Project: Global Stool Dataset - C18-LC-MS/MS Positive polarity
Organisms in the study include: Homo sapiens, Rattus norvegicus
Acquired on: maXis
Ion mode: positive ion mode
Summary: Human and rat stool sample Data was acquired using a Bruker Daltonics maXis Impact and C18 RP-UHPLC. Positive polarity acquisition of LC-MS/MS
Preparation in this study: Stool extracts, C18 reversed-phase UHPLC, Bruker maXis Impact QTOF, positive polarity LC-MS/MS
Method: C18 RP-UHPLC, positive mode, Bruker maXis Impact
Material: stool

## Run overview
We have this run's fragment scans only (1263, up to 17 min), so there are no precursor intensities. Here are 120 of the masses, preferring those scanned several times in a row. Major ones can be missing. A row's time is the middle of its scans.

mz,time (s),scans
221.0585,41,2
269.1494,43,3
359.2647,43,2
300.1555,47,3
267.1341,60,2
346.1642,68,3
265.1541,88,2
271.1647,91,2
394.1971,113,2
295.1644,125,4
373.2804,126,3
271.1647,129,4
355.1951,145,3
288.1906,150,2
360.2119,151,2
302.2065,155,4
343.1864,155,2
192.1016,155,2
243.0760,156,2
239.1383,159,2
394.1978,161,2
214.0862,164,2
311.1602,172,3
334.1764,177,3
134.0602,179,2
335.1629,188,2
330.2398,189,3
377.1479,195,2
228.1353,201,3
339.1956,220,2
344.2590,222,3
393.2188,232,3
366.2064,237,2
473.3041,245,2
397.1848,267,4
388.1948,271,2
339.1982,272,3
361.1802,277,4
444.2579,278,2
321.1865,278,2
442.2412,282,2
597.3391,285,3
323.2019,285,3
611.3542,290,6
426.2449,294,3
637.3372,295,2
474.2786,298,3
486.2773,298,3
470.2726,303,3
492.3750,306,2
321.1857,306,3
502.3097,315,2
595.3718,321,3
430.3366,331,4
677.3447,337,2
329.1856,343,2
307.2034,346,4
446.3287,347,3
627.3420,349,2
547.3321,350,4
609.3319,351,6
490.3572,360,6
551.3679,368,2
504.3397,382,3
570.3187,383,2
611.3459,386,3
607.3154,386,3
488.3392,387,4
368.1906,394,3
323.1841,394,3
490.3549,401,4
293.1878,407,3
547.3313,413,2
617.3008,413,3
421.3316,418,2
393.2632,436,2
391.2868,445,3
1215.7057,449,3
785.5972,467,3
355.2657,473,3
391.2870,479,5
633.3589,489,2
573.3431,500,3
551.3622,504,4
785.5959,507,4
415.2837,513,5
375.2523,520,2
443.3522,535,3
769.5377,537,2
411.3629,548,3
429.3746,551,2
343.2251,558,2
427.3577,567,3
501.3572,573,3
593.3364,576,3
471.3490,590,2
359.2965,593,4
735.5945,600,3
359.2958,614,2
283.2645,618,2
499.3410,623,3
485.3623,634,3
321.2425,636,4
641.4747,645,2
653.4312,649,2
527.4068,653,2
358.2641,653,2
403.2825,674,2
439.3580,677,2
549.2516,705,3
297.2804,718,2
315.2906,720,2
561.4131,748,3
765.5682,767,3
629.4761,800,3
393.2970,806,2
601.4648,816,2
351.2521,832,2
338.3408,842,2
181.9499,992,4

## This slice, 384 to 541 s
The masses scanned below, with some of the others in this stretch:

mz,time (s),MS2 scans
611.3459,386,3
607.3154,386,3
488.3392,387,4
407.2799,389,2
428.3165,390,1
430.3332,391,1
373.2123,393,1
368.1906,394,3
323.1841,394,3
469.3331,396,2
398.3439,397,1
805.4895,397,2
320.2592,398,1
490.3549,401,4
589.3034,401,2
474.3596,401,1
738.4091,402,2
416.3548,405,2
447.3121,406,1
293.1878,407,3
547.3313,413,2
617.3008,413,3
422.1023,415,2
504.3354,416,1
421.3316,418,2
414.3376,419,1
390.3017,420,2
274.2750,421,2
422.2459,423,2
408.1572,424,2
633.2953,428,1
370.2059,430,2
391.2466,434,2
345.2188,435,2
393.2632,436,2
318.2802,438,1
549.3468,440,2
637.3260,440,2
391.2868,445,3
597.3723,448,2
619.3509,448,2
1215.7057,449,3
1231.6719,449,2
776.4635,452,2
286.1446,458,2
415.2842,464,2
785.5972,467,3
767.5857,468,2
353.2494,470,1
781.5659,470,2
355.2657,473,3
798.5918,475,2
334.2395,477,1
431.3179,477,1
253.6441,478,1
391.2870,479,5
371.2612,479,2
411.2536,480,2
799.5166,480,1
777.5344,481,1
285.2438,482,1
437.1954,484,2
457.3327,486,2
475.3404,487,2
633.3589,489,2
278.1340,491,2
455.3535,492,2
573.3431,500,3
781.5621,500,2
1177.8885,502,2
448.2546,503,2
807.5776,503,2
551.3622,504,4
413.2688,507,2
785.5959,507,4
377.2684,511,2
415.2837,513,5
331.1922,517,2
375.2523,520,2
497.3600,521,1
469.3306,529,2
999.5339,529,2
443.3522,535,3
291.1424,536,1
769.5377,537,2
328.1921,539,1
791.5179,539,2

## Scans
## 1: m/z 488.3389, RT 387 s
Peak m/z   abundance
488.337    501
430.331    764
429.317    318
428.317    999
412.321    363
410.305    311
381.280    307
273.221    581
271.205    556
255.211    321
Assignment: The ion is C29H46NO5+. Likely class: Steroids and steroid derivatives.
Peak formulas, by exact mass: 255.211 C19H27+; 271.205 C19H27O+; 273.221 C19H29O+; 381.280 C26H37O2+ (C3H9NO3 lost); 410.305 C27H40NO2+ (C2H6O3 lost); 412.321 C27H42NO2+ (C2H4O3 lost); 428.317 C27H42NO3+ (C2H4O2 lost); 430.331 C27H44NO3+ (C2H2O2 lost); 488.337 precursor

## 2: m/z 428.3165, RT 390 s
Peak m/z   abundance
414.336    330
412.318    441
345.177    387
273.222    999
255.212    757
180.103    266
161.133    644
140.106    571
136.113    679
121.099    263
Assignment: The ion is C27H42NO3+. Possibly formed in the source.

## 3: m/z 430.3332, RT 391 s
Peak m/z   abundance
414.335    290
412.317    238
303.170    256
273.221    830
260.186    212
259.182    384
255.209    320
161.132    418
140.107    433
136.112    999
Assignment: The ion is C27H44NO3+. Possibly formed in the source.
Peak formulas, by exact mass: 136.112 C9H14N+; 140.107 C8H14NO+; 161.132 C12H17+; 273.221 C19H29O+ (C8H15NO2 lost)

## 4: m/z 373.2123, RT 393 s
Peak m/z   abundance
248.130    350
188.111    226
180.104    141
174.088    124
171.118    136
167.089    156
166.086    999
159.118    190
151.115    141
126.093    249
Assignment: By mass alone: 171.118 C13H15+, 159.118 C12H15+.

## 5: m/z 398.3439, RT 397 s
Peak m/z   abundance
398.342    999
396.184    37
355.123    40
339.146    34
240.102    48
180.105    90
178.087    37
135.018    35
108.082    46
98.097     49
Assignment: Ion formula probably C27H44NO+.

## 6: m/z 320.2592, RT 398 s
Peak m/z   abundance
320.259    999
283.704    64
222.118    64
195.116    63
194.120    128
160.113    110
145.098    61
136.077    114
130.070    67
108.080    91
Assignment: The ion is C20H34NO2+.

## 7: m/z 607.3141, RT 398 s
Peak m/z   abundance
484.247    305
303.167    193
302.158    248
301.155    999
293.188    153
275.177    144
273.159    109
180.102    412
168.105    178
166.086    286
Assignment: C33H43N4O7+; most likely C33H42N4O7 as [M+H]+. No structure assigned. Likely class: Tetrapyrroles and derivatives.
Peak formulas, by exact mass: 166.086 C7H10N4O+•; 180.102 C10H14NO2+; 273.159 C16H21N2O2+; 275.177 C16H23N2O2+; 293.188 C16H25N2O3+; 301.155 C17H21N2O3+; 303.167 C12H23N4O5+
Structure candidates for C33H42N4O7 [M+H]+, most likely first: 0.05 C=CC1=C(C)C(Cc2[nH]c(Cc3[nH]c(C=C4NC(=O)C(C)C4CC)c(C)c3CC(O)C(=O)O)c(CCC(=O)O)c2C)NC1=O; 0.04 C=CC1=C(C)C(Cc2[nH]c(Cc3[nH]c(C=C4NC(=O)C(C)C4CCO)c(C)c3CCC(=O)O)c(CCC(=O)O)c2C)NC1=O; 0.03 C=CC1=C(C)C(Cc2[nH]c(Cc3[nH]c(CC4NC(=O)C(C)=C4C(C)O)c(C)c3CCC(=O)O)c(CCC(=O)O)c2C)NC1=O (in silico); 0.88 none of these

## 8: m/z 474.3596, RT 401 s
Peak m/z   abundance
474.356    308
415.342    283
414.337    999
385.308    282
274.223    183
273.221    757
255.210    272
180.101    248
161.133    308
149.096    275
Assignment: The ion is C29H48NO4+. Likely class: Steroids and steroid derivatives.
Peak formulas, by exact mass: 149.096 C10H13O+; 161.133 C12H17+; 180.101 C10H14NO2+; 255.210 C19H27+; 273.221 C19H29O+; 414.337 C27H44NO2+ (C2H4O2 lost); 474.356 precursor

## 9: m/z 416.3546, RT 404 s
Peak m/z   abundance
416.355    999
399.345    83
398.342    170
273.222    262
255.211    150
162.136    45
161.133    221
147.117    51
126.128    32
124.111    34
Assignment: Formula C27H45NO2, ion [M+H]+. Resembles Tomatidine (CC1CCC2(NC1)OC1CC3C4CCC5CC(O)CCC5(C)C4CCC3(C)C1C2C) but not peak for peak; possibly an isomer. Compound class: Lipids and lipid-like molecules / Steroids and steroid derivatives.
Peak formulas, by exact mass: 126.128 C8H16N+; 147.117 C11H15+; 161.133 C12H17+; 255.211 C19H27+ (C8H19NO2 lost); 273.222 C19H29O+ (C8H17NO lost); 398.342 C27H44NO+ (H2O lost); 416.355 precursor

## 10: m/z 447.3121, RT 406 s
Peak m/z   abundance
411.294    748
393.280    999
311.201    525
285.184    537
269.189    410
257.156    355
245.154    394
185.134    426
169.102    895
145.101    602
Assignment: The ion is C27H43O5+.

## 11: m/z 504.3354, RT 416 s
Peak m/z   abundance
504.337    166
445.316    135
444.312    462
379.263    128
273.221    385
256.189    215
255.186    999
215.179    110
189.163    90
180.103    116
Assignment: Precursor loses C2H4O2 to 444.312.

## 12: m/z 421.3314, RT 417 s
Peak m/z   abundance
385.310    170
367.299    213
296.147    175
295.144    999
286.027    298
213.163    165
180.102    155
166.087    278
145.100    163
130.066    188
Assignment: Ion formula probably C26H45O4+. Much of the strong signal is not assigned to this ion.

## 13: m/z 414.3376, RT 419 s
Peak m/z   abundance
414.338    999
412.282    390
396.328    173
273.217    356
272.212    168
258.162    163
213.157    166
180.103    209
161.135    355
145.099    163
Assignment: Ion formula probably C27H44NO2+.

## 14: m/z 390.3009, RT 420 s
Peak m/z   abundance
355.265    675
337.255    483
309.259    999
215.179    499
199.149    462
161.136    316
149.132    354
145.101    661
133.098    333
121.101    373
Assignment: The ion is C24H40NO3+.

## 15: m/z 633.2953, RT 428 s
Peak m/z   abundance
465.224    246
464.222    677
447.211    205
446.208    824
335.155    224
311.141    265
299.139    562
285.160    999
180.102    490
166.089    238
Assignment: The ion is C34H41N4O8+. Likely class: Tetrapyrroles and derivatives.
Peak formulas, by exact mass: 180.102 C10H14NO2+; 285.160 C17H21N2O2+; 299.139 C17H19N2O3+; 311.141 C18H19N2O3+; 446.208 C26H28N3O4+ (C8H13NO4 lost)

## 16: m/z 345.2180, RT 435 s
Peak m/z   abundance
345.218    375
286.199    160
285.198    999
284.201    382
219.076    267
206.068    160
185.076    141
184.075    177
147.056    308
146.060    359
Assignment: C20H29N2O3+; most likely C20H28N2O3 as [M+H]+. No structure assigned.
Peak formulas, by exact mass: 146.060 C9H8NO+ (C11H21NO2 lost); 147.056 C8H7N2O+ (C12H22O2 lost); 206.068 C10H10N2O3+•; 219.076 C11H11N2O3+ (C9H18 lost); 284.201 C19H26NO+ (CH3NO2 lost); 285.198 C18H25N2O+ (C2H4O2 lost); 345.218 precursor

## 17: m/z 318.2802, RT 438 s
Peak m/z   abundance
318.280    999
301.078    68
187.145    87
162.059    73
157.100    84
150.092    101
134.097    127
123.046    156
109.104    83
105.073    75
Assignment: Ion formula probably C21H36NO+. A better scan would help confirm this.

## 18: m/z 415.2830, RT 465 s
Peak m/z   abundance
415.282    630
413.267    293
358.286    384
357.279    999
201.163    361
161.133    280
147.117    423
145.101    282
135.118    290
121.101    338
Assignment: Formula C24H40O4, ion [M+Na]+. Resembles ChenoDeoxyCholic acid (CC(CCC(=O)O)C1CCC2C3C(O)CC4CC(O)CCC4(C)C3CCC12C) but not peak for peak; possibly an isomer. Compound class: Steroids and steroid derivatives.
Peak formulas, by exact mass: 121.101 C9H13+; 135.118 C10H15+; 145.101 C11H13+; 147.117 C11H15+; 161.133 C12H17+; 201.163 C15H21+; 415.282 precursor

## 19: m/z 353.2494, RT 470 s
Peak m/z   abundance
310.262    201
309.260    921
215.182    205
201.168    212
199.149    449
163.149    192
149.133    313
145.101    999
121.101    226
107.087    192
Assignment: Candidate ion formulas, none certain: C24H33O2+ 0.64. Assuming C24H33O2+: assigned ions: 309.260 C23H33+, 199.149 C15H19+, 163.149 C12H19+, 149.133 C11H17+, 145.101 C11H13+, 121.101 C9H13+. Precursor loses CO2 to 309.260.

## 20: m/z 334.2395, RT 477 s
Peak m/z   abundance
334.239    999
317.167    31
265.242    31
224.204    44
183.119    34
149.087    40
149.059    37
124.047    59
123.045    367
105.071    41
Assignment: The ion is C20H32NO3+.
Peak formulas, by exact mass: 105.071 C8H9+; 123.045 C7H7O2+; 149.059 C9H9O2+ (C11H23NO lost); 334.239 precursor

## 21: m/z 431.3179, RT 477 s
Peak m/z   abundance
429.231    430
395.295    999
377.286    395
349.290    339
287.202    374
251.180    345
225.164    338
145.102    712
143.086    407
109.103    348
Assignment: The ion is C27H43O4+. Likely class: Steroids and steroid derivatives.
Peak formulas, by exact mass: 143.086 C11H11+; 145.102 C11H13+; 225.164 C17H21+; 287.202 C19H27O2+ (C8H16O2 lost); 349.290 C26H37+; 377.286 C27H37O+ (3 H2O lost); 395.295 C27H39O2+ (2 H2O lost)
Structure candidates, most likely first: 0.13 CC(CCCC(C)C1CCC2C3C(O)CC4CC(O)C(O)CC4(C)C3CC(O)C12C)C(=O)O as [M+H-2H2O]+; 0.05 CC1=C(CCC(C)CO)OC2CC3C4CCC5CC(O)CCC5(C)C4CC(=O)C3(C)C12 as [M+H]+; 0.82 none of these

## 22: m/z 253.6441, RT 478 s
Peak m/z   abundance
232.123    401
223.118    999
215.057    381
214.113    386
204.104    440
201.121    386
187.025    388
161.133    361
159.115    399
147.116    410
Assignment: Unknown.

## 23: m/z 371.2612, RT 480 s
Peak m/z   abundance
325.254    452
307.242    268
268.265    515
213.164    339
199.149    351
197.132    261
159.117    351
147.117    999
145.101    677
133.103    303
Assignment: The ion is C24H35O3+.
Peak formulas, by exact mass: 145.101 C11H13+; 147.117 C11H15+; 159.117 C12H15+; 197.132 C15H17+ (C9H18O3 lost); 199.149 C15H19+ (C9H16O3 lost); 213.164 C16H21+ (C8H14O3 lost); 307.242 C23H31+ (CH2O2 + H2O lost); 325.254 C23H33O+ (CH2O2 lost)
Structure candidates for C24H34O3 [M+H]+, most likely first: 0.10 CC(CCC(=O)O)C1CCC2C3C=CC4C=CCCC4(C)C3CC(=O)C12C (in silico); 0.04 3-Oxo-5beta-chola-8(14),11-dien-24-oic Acid, CC(CCC(=O)O)C1CCC2=C3CCC4CC(=O)CCC4(C)C3C=CC21C; 0.86 none of these

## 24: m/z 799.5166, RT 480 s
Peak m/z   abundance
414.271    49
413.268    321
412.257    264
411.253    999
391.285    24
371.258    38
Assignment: The ion is C48H72NaO8+. Likely class: Steroids and steroid derivatives.

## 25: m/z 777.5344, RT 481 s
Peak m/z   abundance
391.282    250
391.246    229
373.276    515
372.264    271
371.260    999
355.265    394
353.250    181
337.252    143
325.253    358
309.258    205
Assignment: The ion is C48H73O8+. Likely class: Steroids and steroid derivatives.
Peak formulas, by exact mass: 309.258 C23H33+; 325.253 C23H33O+; 337.252 C24H33O+; 353.250 C24H33O2+; 355.265 C24H35O2+; 371.260 C24H35O3+; 373.276 C24H37O3+

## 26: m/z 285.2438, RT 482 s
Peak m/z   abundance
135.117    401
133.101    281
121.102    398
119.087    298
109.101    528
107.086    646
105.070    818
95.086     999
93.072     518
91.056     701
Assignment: The ion is C17H33O3+.
Peak formulas, by exact mass: 91.056 C7H7+; 95.086 C7H11+ (C10H22O3 lost); 105.070 C8H9+; 107.086 C8H11+; 109.101 C8H13+ (C9H20O3 lost); 121.102 C9H13+; 133.101 C10H13+; 135.117 C10H15+
Structure candidates for C17H32O3 [M+H]+, most likely first: 0.19 Heptadeca-5,16-diene-1,2,4-triol, C=CCCCCCCCCCC=CC(O)CC(O)CO; 0.81 none of these

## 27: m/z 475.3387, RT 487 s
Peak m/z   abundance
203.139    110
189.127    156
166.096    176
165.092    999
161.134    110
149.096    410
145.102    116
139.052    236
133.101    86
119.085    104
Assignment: By mass alone: 161.134 C12H17+, 145.102 C11H13+, 133.101 C10H13+.

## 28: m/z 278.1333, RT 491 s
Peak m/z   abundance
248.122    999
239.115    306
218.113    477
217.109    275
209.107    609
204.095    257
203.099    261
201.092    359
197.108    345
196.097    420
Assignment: Precursor loses CH2O to 248.122, C2H4O2 to 218.113, C2H5NO2 to 203.099.

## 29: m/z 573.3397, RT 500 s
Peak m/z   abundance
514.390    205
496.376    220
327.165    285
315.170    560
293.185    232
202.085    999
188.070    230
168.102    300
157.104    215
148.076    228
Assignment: Not annotated.

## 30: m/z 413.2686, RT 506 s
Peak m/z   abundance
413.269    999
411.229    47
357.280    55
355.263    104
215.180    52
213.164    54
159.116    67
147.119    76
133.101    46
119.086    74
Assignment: The ion is C24H38NaO4+. Likely class: Steroids and steroid derivatives.
Peak formulas, by exact mass: 119.086 C9H11+; 133.101 C10H13+; 213.164 C16H21+; 215.180 C16H23+ (C8H15NaO4 lost); 413.269 precursor

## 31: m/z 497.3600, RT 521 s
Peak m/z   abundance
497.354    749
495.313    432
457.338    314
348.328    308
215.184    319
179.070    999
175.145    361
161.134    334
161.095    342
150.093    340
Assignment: Unknown.

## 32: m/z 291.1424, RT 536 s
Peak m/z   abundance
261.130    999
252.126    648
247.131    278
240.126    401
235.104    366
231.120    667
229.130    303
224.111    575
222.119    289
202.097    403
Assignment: Precursor loses C2H4O2 to 231.120.

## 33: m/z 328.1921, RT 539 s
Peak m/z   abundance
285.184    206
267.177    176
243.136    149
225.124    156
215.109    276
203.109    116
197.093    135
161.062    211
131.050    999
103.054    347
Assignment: The ion is C20H26NO3+.
Peak formulas, by exact mass: 103.054 C8H7+; 131.050 C9H7O+ (C11H19NO2 lost); 215.109 C14H15O2+ (C6H11NO lost); 285.184 C19H25O2+ (HNCO lost)

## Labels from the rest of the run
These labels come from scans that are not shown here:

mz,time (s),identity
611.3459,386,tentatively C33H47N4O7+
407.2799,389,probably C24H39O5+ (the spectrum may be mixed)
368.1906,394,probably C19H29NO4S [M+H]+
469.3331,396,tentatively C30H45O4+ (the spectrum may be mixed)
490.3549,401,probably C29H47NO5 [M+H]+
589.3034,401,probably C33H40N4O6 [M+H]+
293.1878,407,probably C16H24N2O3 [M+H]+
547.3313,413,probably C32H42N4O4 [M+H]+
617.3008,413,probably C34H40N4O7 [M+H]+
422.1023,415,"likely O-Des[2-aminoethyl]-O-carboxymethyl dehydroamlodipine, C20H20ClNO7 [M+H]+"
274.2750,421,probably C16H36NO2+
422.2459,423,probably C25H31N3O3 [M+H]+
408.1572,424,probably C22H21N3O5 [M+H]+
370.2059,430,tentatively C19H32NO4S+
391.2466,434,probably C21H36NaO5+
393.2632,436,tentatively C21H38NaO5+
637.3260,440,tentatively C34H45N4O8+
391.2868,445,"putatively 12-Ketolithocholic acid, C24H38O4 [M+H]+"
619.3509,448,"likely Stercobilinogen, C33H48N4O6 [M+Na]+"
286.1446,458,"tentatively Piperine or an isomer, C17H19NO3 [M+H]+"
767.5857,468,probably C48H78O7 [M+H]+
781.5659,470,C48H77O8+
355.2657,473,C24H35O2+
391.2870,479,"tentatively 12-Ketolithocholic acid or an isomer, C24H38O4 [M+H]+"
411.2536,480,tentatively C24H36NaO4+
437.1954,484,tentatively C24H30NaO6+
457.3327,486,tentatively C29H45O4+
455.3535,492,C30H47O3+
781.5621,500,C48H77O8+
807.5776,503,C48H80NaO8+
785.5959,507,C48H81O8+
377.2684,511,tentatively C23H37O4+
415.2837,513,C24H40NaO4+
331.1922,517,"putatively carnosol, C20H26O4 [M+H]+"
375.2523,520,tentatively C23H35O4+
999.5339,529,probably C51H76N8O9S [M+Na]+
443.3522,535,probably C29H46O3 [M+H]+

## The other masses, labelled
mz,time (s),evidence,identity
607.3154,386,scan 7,probably C33H42N4O7 [M+H]+
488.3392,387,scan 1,C29H46NO5+
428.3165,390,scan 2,probably C27H42NO3+
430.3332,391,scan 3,C27H44NO3+
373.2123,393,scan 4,unlabelled
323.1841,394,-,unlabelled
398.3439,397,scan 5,tentatively C27H44NO+
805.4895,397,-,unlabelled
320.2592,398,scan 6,probably C20H34NO2+
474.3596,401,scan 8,C29H48NO4+
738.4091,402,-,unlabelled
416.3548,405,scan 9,"tentatively Tomatidine or an isomer, C27H45NO2 [M+H]+"
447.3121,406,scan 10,probably C27H43O5+
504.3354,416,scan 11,unlabelled
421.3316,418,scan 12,tentatively C26H45O4+ (the spectrum may be mixed)
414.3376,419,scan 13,tentatively C27H44NO2+
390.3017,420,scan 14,probably C24H40NO3+
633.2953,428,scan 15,C34H41N4O8+
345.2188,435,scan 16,probably C20H28N2O3 [M+H]+
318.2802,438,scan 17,tentatively C21H36NO+
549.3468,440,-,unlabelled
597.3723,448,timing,probably [M+H]+ of the molecule that gives 619.3509 (likely Stercobilinogen)
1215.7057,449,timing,probably [2M+Na]+ of the molecule that gives 619.3509 (likely Stercobilinogen)
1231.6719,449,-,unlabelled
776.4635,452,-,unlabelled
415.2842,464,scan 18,"tentatively ChenoDeoxyCholic acid or an isomer, C24H40O4 [M+Na]+"
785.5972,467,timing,probably [2M+H]+ of the molecule that gives 415.2842 (tentatively ChenoDeoxyCholic acid or an isomer)
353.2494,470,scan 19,unlabelled
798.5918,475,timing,probably [2M+NH4]+ of the molecule that gives 391.2870 (tentatively 12-Ketolithocholic acid or an isomer)
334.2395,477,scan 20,C20H32NO3+
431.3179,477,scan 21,C27H43O4+
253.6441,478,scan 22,unlabelled
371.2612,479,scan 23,C24H35O3+
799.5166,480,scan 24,C48H72NaO8+
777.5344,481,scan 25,C48H73O8+
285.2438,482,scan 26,C17H33O3+
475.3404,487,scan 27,unlabelled
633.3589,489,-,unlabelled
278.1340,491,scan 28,unlabelled
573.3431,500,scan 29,unlabelled
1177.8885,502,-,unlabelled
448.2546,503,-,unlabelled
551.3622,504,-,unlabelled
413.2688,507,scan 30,C24H38NaO4+
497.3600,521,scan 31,unlabelled
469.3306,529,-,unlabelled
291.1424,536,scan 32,unlabelled
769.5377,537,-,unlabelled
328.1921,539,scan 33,C20H26NO3+
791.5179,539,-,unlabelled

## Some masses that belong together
- At 448 s, 3 masses probably come from one molecule, likely Stercobilinogen (C33H48N4O6): 619.3509 [M+Na]+, 597.3723 [M+H]+ and 1215.7057 [2M+Na]+.
- At 464 s, 2 masses probably come from one molecule, tentatively ChenoDeoxyCholic acid or an isomer (C24H40O4): 415.2842 [M+Na]+ and 785.5972 [2M+H]+.
- At 479 s, 2 masses probably come from one molecule, tentatively 12-Ketolithocholic acid or an isomer (C24H38O4): 391.2870 [M+H]+ and 798.5918 [2M+NH4]+.